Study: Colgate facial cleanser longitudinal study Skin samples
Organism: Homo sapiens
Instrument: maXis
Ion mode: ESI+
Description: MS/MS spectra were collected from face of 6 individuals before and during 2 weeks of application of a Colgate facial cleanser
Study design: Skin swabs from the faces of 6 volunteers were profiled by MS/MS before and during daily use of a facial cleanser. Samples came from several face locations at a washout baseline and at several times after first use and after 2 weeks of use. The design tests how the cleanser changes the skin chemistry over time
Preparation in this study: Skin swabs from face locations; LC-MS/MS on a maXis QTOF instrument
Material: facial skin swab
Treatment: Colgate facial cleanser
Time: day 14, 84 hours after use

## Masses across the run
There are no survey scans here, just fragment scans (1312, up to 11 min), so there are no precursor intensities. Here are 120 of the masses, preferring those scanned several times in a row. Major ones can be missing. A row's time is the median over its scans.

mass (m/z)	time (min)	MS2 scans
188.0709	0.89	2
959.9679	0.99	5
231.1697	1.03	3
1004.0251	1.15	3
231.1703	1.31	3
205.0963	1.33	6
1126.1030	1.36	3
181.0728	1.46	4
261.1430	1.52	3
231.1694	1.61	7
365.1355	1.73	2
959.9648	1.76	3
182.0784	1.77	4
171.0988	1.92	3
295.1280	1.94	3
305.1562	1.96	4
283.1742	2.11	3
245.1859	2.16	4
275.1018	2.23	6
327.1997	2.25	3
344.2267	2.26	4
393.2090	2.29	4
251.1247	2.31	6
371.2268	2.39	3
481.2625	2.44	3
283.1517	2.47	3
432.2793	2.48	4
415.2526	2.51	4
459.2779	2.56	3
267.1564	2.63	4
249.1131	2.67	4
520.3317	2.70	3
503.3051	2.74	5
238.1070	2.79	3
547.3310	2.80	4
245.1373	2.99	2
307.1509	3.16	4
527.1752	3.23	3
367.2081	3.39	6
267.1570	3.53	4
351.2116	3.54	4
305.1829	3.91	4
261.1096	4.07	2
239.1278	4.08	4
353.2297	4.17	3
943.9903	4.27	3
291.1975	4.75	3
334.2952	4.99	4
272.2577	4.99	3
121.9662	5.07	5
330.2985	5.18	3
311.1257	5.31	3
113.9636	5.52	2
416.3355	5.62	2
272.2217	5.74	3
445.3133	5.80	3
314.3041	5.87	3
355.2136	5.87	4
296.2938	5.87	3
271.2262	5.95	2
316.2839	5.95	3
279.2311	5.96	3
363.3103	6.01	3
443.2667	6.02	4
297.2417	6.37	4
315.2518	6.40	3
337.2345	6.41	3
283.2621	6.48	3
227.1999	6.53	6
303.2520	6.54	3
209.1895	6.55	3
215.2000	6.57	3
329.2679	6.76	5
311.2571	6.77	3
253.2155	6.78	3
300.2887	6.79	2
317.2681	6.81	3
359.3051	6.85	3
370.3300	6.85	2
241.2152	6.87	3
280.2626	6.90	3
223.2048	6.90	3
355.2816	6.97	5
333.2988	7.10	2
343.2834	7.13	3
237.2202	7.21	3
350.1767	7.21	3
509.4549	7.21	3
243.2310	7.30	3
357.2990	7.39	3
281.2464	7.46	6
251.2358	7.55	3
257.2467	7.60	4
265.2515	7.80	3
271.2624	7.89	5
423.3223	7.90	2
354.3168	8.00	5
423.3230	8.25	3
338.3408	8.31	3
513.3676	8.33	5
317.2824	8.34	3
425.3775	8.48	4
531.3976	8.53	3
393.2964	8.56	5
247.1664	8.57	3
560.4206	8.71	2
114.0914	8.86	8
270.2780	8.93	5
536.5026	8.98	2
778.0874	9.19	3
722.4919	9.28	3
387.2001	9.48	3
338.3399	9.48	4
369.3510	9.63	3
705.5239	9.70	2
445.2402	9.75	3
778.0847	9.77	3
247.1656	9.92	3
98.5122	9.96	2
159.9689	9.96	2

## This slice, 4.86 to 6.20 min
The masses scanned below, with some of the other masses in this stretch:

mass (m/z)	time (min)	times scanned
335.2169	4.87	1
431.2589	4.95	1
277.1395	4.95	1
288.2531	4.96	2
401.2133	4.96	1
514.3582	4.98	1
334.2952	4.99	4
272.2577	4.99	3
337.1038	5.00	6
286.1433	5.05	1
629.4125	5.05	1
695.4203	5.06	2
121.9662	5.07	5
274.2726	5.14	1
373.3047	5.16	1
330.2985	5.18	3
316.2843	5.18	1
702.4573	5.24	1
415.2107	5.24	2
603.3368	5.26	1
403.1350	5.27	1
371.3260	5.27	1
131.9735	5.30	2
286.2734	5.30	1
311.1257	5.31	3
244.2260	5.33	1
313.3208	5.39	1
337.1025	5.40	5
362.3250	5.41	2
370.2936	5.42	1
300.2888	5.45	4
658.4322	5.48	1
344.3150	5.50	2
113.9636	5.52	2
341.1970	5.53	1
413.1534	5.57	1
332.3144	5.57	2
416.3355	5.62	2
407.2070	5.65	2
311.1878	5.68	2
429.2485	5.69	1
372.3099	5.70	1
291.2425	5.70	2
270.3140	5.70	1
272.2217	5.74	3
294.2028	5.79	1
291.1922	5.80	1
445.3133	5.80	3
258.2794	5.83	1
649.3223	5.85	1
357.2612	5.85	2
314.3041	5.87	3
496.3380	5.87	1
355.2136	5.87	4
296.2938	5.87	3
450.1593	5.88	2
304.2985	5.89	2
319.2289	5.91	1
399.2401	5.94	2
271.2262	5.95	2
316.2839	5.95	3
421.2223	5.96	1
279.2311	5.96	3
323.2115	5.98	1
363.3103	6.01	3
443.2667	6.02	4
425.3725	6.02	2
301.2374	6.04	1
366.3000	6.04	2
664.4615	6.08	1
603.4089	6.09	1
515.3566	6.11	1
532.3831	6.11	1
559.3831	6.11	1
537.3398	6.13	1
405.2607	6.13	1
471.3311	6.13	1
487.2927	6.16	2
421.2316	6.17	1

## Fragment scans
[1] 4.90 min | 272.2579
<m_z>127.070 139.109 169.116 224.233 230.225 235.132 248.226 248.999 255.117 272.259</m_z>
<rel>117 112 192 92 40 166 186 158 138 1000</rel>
Ion formula probably C16H34NO2+.

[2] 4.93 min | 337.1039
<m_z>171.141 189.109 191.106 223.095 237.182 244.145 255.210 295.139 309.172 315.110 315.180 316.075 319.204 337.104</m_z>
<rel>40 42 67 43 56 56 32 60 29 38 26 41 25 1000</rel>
Composition C18H18NaO5+; not identified further. This ion alone may not settle the call.

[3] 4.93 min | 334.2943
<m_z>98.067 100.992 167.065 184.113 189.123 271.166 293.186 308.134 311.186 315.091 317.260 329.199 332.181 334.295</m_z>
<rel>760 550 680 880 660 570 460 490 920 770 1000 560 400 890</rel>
Ion formula probably C18H40NO4+. This scan alone may not settle the call. Much of the strong signal is not assigned to this ion.

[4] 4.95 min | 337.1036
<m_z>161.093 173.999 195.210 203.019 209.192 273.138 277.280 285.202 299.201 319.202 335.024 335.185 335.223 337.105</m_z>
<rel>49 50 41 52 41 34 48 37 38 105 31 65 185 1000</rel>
Ion formula probably C18H18NaO5+. This ion alone may not settle the call.

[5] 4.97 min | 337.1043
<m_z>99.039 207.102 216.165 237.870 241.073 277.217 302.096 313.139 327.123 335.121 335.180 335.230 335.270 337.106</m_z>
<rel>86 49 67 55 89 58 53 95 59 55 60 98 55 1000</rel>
Composition C18H18NaO5+; not identified further. This ion alone may not settle the call.

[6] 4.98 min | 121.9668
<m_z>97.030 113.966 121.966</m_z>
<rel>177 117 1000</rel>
Likely inorganic or metal-containing ion. This scan alone may not settle the call. (p = 0.73)

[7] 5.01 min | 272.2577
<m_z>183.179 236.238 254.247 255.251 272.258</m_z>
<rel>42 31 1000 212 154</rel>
Tentatively the lipid SPB 16:1;O2 (C16H33NO2, [M+H]+). (p = 0.50).
Fragment ions: 254.247 C16H32NO+ loss of H2O; 272.258 C16H34NO2+ (precursor)

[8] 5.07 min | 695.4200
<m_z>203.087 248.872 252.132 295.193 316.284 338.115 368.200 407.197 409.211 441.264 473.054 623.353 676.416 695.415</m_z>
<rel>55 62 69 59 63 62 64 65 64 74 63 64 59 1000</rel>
Composition C32H64NaO14+; not identified further. This ion alone may not settle the call.

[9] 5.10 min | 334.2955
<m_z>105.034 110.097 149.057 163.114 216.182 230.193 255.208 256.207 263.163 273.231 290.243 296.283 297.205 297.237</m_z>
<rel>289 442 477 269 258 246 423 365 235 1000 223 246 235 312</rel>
Small ions: 110.097 C7H12N+.

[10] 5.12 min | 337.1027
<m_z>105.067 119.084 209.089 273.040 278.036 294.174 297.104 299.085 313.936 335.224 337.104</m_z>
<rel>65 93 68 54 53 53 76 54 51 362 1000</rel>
Ion formula probably C18H18NaO5+. This ion alone may not settle the call.

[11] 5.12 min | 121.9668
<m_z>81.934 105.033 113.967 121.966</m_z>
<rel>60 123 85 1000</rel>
Likely inorganic or metal-containing ion. (p = 0.80)

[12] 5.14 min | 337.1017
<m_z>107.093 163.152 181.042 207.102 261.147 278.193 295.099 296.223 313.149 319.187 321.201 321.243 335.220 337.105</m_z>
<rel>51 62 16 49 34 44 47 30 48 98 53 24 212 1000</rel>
Ion formula probably C18H18NaO5+. This ion alone may not settle the call.

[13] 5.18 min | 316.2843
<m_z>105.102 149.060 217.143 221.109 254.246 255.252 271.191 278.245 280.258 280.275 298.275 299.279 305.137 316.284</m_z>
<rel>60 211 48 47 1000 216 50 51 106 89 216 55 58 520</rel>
Ion C18H38NO3+, likely [M+H]+ of C18H37NO3; structure open. (p = 0.71).
Structure candidates for C18H37NO3 [M+H]+, most likely first: N-[2-(2-hydroxyethoxy)ethyl]tetradecanamide, CCCCCCCCCCCCCC(=O)NCCOCCO: 0.14; Prosopine, CC(O)CCCCCCCCCCC1CCC(O)C(CO)N1: 0.04; 15-(3-hydroxypropylamino)pentadecanoic acid, O=C(O)CCCCCCCCCCCCCCNCCCO: 0.04; something else: 0.78
Fragment ions: 254.246 C16H32NO+ loss of C2H6O2; 298.275 C18H36NO2+ loss of H2O; 316.284 C18H38NO3+ (precursor)

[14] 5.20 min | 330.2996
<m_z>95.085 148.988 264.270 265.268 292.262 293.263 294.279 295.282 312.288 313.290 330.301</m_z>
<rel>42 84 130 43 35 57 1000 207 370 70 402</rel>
Composition C19H40NO3+; not identified further. This scan alone may not settle the call. (p = 0.95).
Fragment ions: 95.085 C7H11+; 264.270 C18H34N+; 294.279 C19H36NO+ loss of 2 H2O; 312.288 C19H38NO2+ loss of H2O; 330.301 C19H40NO3+ (precursor)

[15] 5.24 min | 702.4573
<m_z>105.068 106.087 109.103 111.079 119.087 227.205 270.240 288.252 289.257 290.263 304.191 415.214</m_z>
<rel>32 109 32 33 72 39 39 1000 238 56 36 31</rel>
Small ions: 119.087 C9H11+, 106.087 C4H12NO2+.

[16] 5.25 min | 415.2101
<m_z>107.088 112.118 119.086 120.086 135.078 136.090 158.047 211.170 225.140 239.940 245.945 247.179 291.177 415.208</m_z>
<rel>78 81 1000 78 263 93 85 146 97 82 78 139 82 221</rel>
Ion C24H31O6+, likely [M+H]+ of C24H30O6; structure open. (p = 0.83).
Fragment ions: 119.086 C9H11+; 211.170 C13H23O2+; 415.208 C24H31O6+ (precursor)

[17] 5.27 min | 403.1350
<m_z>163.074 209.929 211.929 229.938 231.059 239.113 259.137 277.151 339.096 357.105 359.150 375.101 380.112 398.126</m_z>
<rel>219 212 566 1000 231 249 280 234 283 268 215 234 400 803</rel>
Unknown.

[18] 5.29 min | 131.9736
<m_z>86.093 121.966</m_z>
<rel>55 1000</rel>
Likely inorganic or metal-containing ion. This scan alone may not settle the call. (p = 0.77)

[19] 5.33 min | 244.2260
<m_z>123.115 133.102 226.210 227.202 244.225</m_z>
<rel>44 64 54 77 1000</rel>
Composition C14H30NO2+; not identified further. (p = 0.99).
Fragment ions: 133.102 C10H13+; 227.202 C14H27O2+ loss of NH3; 244.225 C14H30NO2+ (precursor)

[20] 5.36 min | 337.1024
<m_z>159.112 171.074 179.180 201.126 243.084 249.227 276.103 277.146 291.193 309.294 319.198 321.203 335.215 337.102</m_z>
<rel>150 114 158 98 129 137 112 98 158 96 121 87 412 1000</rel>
Ion formula probably C18H18NaO5+. This ion alone may not settle the call.

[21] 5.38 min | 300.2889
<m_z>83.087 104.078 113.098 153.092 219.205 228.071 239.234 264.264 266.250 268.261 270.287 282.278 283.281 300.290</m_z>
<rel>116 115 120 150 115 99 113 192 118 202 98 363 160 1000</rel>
Ion C18H38NO2+, likely [M+H]+ of C18H37NO2; structure open.

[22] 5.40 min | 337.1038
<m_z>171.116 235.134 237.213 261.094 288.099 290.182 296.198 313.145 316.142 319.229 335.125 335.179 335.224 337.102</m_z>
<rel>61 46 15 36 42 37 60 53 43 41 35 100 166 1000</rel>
Ion formula probably C18H18NaO5+. This ion alone may not settle the call.

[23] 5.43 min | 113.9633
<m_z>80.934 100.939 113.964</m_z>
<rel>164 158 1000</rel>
Likely inorganic or metal-containing ion. This scan alone may not settle the call. (p = 0.72)

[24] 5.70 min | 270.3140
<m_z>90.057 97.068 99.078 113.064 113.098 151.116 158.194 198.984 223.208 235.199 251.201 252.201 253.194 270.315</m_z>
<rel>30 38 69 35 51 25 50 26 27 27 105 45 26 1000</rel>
Ion formula probably C18H40N+. This scan alone may not settle the call.

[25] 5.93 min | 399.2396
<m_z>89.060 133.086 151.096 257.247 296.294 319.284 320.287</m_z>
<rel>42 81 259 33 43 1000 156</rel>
[M+H]+ of C18H38O7S; a weak lead is 2-[2-(2-dodecoxyethoxy)ethoxy]ethyl hydrogen sulfate, CCCCCCCCCCCCOCCOCCOCCOS(=O)(=O)O or something close to it. (p = 0.56). Class: Organic sulfuric acids and derivatives.
Fragment ions: 89.060 C4H9O2+; 133.086 C6H13O3+; 151.096 C6H15O4+; 319.284 C18H39O4+ loss of SO3

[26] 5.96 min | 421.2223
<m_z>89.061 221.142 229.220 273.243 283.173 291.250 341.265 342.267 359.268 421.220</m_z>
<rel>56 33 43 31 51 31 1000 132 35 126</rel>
Comes out with scan 25, and the two masses fit one molecule, C18H38O7S, as [M+H]+ there and [M+Na]+ here. So this ion is probably C18H38NaO7S+.
Structure candidates for C18H38O7S [M+Na]+, most likely first: 2-[2-(2-dodecoxyethoxy)ethoxy]ethyl hydrogen sulfate, CCCCCCCCCCCCOCCOCCOCCOS(=O)(=O)O: 0.46; something else: 0.54
Fragment ions: 89.061 C4H9O2+; 341.265 C18H38NaO4+ loss of SO3; 421.220 C18H38NaO7S+ (precursor)

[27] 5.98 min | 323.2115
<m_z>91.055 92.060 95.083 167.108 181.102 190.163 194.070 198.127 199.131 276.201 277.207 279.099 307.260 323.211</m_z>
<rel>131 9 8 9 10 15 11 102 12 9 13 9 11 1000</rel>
Tentative formulas, best first: C21H27N2O+, score 0.77. If right, neutral C21H26N2O, [M+H]+. If C21H27N2O+: fragments: 198.127 C14H16N+, 181.102 C14H13+, 91.055 C7H7+.

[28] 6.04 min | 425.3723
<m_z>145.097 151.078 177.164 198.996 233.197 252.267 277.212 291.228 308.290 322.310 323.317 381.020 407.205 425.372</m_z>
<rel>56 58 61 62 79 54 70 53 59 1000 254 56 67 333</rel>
Ion C25H49N2O3+, likely [M+H]+ of C25H48N2O3; structure open. (p = 0.97). Class: Carboxylic acids and derivatives.
Structure candidates, most likely first: CCCCCCCCC=CCCCCCCCC(=O)NCCC[N+](C)(C)CC(=O)[O-] as [M+H]+: 0.38; CCCCCCCCC=CCCCCCCCC(=O)NCCC[N+](C)(C)CC(=O)O as [M]+: 0.19; CCCCCCC=CCCCCCCCCCC(=O)NCCC[N+](C)(C)CC(=O)[O-] as [M+H]+: 0.06; something else: 0.37
Fragment ions: 145.097 C6H13N2O2+; 177.164 C13H21+; 252.267 C17H34N+; 322.310 C21H40NO+; 425.372 C25H49N2O3+ (precursor)

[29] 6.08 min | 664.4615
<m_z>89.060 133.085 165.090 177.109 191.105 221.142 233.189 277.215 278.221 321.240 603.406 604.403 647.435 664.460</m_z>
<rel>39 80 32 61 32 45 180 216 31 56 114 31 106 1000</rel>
Composition C34H66NO11+; not identified further. (p = 0.94). Class: Benzene and substituted derivatives.
Fragment ions: 89.060 C4H9O2+; 133.085 C6H13O3+; 233.189 C16H25O+; 277.215 C18H29O2+; 321.240 C20H33O3+; 603.406 C32H59O10+ loss of C2H7NO; 604.403 C31H58NO10+ loss of C3H8O; 647.435 C34H63O11+ loss of NH3; 664.460 C34H66NO11+ (precursor)

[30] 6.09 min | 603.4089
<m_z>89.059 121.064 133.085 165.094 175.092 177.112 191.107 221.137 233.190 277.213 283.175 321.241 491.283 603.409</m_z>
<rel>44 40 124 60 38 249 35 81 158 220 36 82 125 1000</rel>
Composition C32H59O10+; not identified further. This ion alone may not settle the call. (p = 0.91).
Fragment ions: 89.059 C4H9O2+; 121.064 C8H9O+; 133.085 C6H13O3+; 177.112 C8H17O4+; 191.107 C12H15O2+; 221.137 C10H21O5+; 233.190 C16H25O+; 283.175 C12H27O7+; 321.241 C20H33O3+; 491.283 C24H43O10+; 603.409 C32H59O10+ (precursor)

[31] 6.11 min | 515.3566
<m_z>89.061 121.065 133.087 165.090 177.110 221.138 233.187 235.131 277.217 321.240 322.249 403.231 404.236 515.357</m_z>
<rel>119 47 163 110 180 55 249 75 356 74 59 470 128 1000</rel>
Tentatively CC(C)(C)CC(C)(C)c1ccc(OCCOCCOCCOCCOCCOCCOCCO)cc1 (C28H50O8, [M+H]+). (p = 0.59). Class: Benzene and substituted derivatives.
Structure candidates for C28H50O8 [M+H]+, most likely first: CC(C)(C)CC(C)(C)c1ccc(OCCOCCOCCOCCOCCOCCOCCO)cc1: 0.59; something else: 0.41
Fragment ions: 121.065 C8H9O+; 165.090 C10H13O2+; 235.131 C14H19O3+; 277.217 C18H29O2+; 403.231 C20H35O8+

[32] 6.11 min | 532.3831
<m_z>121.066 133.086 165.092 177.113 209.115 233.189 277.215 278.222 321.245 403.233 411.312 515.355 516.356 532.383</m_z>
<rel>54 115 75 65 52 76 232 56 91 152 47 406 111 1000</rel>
Comes out with scan 31, and together they fit one molecule, C28H50O8, as [M+H]+ there and [M+NH4]+ here. Tentatively CC(C)(C)CC(C)(C)c1ccc(OCCOCCOCCOCCOCCOCCOCCO)cc1 (C28H50O8, [M+NH4]+). (p = 0.69). Class: Benzene and substituted derivatives.
Structure candidates for C28H50O8 [M+NH4]+, most likely first: CC(C)(C)CC(C)(C)c1ccc(OCCOCCOCCOCCOCCOCCOCCO)cc1: 0.69; CCCCCC(C)(C)c1ccc(OCCOCCOCCOCCOCCOCCOCCO)cc1: 0.03; something else: 0.28
Fragment ions: 121.066 C8H9O+; 165.092 C10H13O2+; 233.189 C16H25O+; 277.215 C18H29O2+; 403.233 C20H35O8+; 411.312 C24H43O5+; 515.355 C28H51O8+ loss of NH3; 532.383 C28H54NO8+ (precursor)

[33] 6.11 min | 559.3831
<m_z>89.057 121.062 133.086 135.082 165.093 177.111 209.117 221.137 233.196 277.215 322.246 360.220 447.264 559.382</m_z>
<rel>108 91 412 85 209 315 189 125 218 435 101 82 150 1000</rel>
Small ions: 135.082 C9H11O+.

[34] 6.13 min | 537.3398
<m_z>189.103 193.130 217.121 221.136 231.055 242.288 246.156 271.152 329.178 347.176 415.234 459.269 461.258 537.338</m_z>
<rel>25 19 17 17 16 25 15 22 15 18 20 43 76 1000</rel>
Appears at about the same time as scan 31, and the two masses fit one molecule, C28H50O8, as [M+H]+ there and [M+Na]+ here. The ion is then C28H50NaO8+.

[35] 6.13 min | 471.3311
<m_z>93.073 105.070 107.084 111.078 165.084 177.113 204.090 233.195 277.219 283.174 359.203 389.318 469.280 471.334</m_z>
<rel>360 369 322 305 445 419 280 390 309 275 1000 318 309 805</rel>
Composition C26H47O7+; not identified further. This scan alone may not settle the call. Much of the strong signal is not assigned to this ion.

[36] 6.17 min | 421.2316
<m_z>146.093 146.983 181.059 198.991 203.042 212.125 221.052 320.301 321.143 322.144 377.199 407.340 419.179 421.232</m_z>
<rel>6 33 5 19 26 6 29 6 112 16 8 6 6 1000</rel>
Ion C18H39NaO7P+, likely [M+Na]+ of C18H39O7P; structure open. (p = 0.95). Class: Organic phosphoric acids and derivatives.
Structure candidates for C18H39O7P [M+Na]+, most likely first: Tri(butoxyethyl)phosphate, CCCCOCCOP(=O)(OCCOCCCC)OCCOCCCC: 0.16; something else: 0.84
Fragment ions: 146.983 C2H5NaO4P+; 321.143 C12H27NaO6P+; 421.232 C18H39NaO7P+ (precursor)

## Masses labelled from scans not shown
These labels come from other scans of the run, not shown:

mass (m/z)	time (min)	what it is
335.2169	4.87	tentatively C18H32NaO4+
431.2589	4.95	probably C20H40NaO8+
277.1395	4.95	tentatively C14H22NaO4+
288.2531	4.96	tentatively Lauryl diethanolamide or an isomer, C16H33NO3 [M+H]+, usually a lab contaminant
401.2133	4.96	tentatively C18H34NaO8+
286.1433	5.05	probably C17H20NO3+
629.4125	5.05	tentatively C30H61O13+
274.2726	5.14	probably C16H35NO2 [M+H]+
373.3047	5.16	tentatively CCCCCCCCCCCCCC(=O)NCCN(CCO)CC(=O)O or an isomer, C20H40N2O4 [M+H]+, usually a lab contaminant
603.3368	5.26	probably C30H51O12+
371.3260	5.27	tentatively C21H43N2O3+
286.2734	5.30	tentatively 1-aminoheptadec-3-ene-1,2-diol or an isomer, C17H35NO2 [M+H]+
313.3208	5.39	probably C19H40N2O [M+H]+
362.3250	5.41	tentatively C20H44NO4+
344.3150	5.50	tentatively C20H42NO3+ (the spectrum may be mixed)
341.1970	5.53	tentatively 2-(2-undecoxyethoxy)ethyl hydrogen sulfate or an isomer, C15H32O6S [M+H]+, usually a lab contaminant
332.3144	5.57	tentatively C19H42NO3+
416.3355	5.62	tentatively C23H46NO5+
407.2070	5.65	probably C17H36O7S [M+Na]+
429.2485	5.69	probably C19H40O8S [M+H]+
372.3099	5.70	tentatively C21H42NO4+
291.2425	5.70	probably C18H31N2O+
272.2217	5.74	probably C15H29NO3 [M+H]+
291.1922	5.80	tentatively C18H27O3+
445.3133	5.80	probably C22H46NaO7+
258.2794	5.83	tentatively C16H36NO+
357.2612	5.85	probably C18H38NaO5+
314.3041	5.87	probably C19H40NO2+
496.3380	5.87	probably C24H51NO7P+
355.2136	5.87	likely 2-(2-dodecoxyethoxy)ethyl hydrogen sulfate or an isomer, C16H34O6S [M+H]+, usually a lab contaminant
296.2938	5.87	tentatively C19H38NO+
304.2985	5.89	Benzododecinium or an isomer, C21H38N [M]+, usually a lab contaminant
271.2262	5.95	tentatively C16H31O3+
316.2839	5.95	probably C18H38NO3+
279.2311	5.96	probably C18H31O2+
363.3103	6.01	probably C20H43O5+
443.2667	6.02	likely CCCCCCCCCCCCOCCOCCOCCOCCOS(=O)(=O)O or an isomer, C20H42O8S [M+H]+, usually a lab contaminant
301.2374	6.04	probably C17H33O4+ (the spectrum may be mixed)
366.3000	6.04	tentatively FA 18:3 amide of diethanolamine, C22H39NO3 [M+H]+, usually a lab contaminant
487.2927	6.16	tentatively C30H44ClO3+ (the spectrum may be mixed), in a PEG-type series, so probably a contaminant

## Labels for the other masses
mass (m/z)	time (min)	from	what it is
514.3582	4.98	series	likely a PEG-type polymer or detergent, in a series 44.026 Da apart in neutral mass
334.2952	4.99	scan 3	tentatively C18H40NO4+ (the spectrum may be mixed)
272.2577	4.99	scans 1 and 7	tentatively SPB 16:1;O2, C16H33NO2 [M+H]+
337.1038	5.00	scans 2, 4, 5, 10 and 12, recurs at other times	probably C18H18NaO5+ (perhaps background, or a peak's tail)
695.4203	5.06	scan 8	probably C32H64NaO14+
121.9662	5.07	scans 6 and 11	probably an inorganic or metal-containing ion
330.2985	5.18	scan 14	probably C19H40NO3+
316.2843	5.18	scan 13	probably C18H37NO3 [M+H]+
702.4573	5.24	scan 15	no label
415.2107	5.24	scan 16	probably C24H30O6 [M+H]+
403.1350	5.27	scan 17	no label
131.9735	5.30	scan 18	probably an inorganic or metal-containing ion
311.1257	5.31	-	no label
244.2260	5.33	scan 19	C14H30NO2+
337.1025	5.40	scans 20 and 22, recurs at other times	tentatively C18H18NaO5+ (perhaps background, or a peak's tail)
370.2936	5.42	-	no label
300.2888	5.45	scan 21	probably C18H37NO2 [M+H]+
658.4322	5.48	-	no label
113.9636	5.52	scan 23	probably an inorganic or metal-containing ion
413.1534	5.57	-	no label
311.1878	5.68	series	likely a PEG-type polymer or detergent, in a series 44.026 Da apart in neutral mass
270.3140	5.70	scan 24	tentatively C18H40N+
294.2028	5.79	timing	probably [M+Na]+ of the molecule that gives 272.2217 (C15H29NO3)
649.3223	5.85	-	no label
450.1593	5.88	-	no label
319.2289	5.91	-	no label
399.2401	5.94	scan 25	tentatively 2-[2-(2-dodecoxyethoxy)ethoxy]ethyl hydrogen sulfate or an isomer, C18H38O7S [M+H]+, usually a lab contaminant
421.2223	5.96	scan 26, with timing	probably [M+Na]+ of the molecule that gives 399.2401 (C18H38O7S), usually a lab contaminant
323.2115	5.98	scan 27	no label
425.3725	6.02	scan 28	probably C25H48N2O3 [M+H]+
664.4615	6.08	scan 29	C34H66NO11+
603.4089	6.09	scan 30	probably C32H59O10+
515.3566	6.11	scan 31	tentatively CC(C)(C)CC(C)(C)c1ccc(OCCOCCOCCOCCOCCOCCOCCO)cc1, C28H50O8 [M+H]+, usually a lab contaminant
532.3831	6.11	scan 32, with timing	probably [M+NH4]+ of the molecule that gives 515.3566 (C28H50O8), usually a lab contaminant
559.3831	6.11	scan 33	no label
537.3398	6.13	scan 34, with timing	probably [M+Na]+ of the molecule that gives 515.3566 (C28H50O8), usually a lab contaminant
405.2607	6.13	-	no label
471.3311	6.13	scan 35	probably C26H47O7+ (the spectrum may be mixed)
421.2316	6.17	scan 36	probably C18H39O7P [M+Na]+

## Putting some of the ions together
- At 5.74 min, 2 masses probably come from one molecule, C15H29NO3: 272.2217 [M+H]+ and 294.2028 [M+Na]+.
- At 5.94 min, 2 masses probably come from one molecule, tentatively 2-[2-(2-dodecoxyethoxy)ethoxy]ethyl hydrogen sulfate or an isomer (C18H38O7S), usually a lab contaminant: 399.2401 [M+H]+ and 421.2223 [M+Na]+.
- At 6.11 min, 3 masses probably come from one molecule, tentatively CC(C)(C)CC(C)(C)c1ccc(OCCOCCOCCOCCOCCOCCOCCO)cc1 (C28H50O8), usually a lab contaminant: 515.3566 [M+H]+, 537.3398 [M+Na]+ and 532.3831 [M+NH4]+.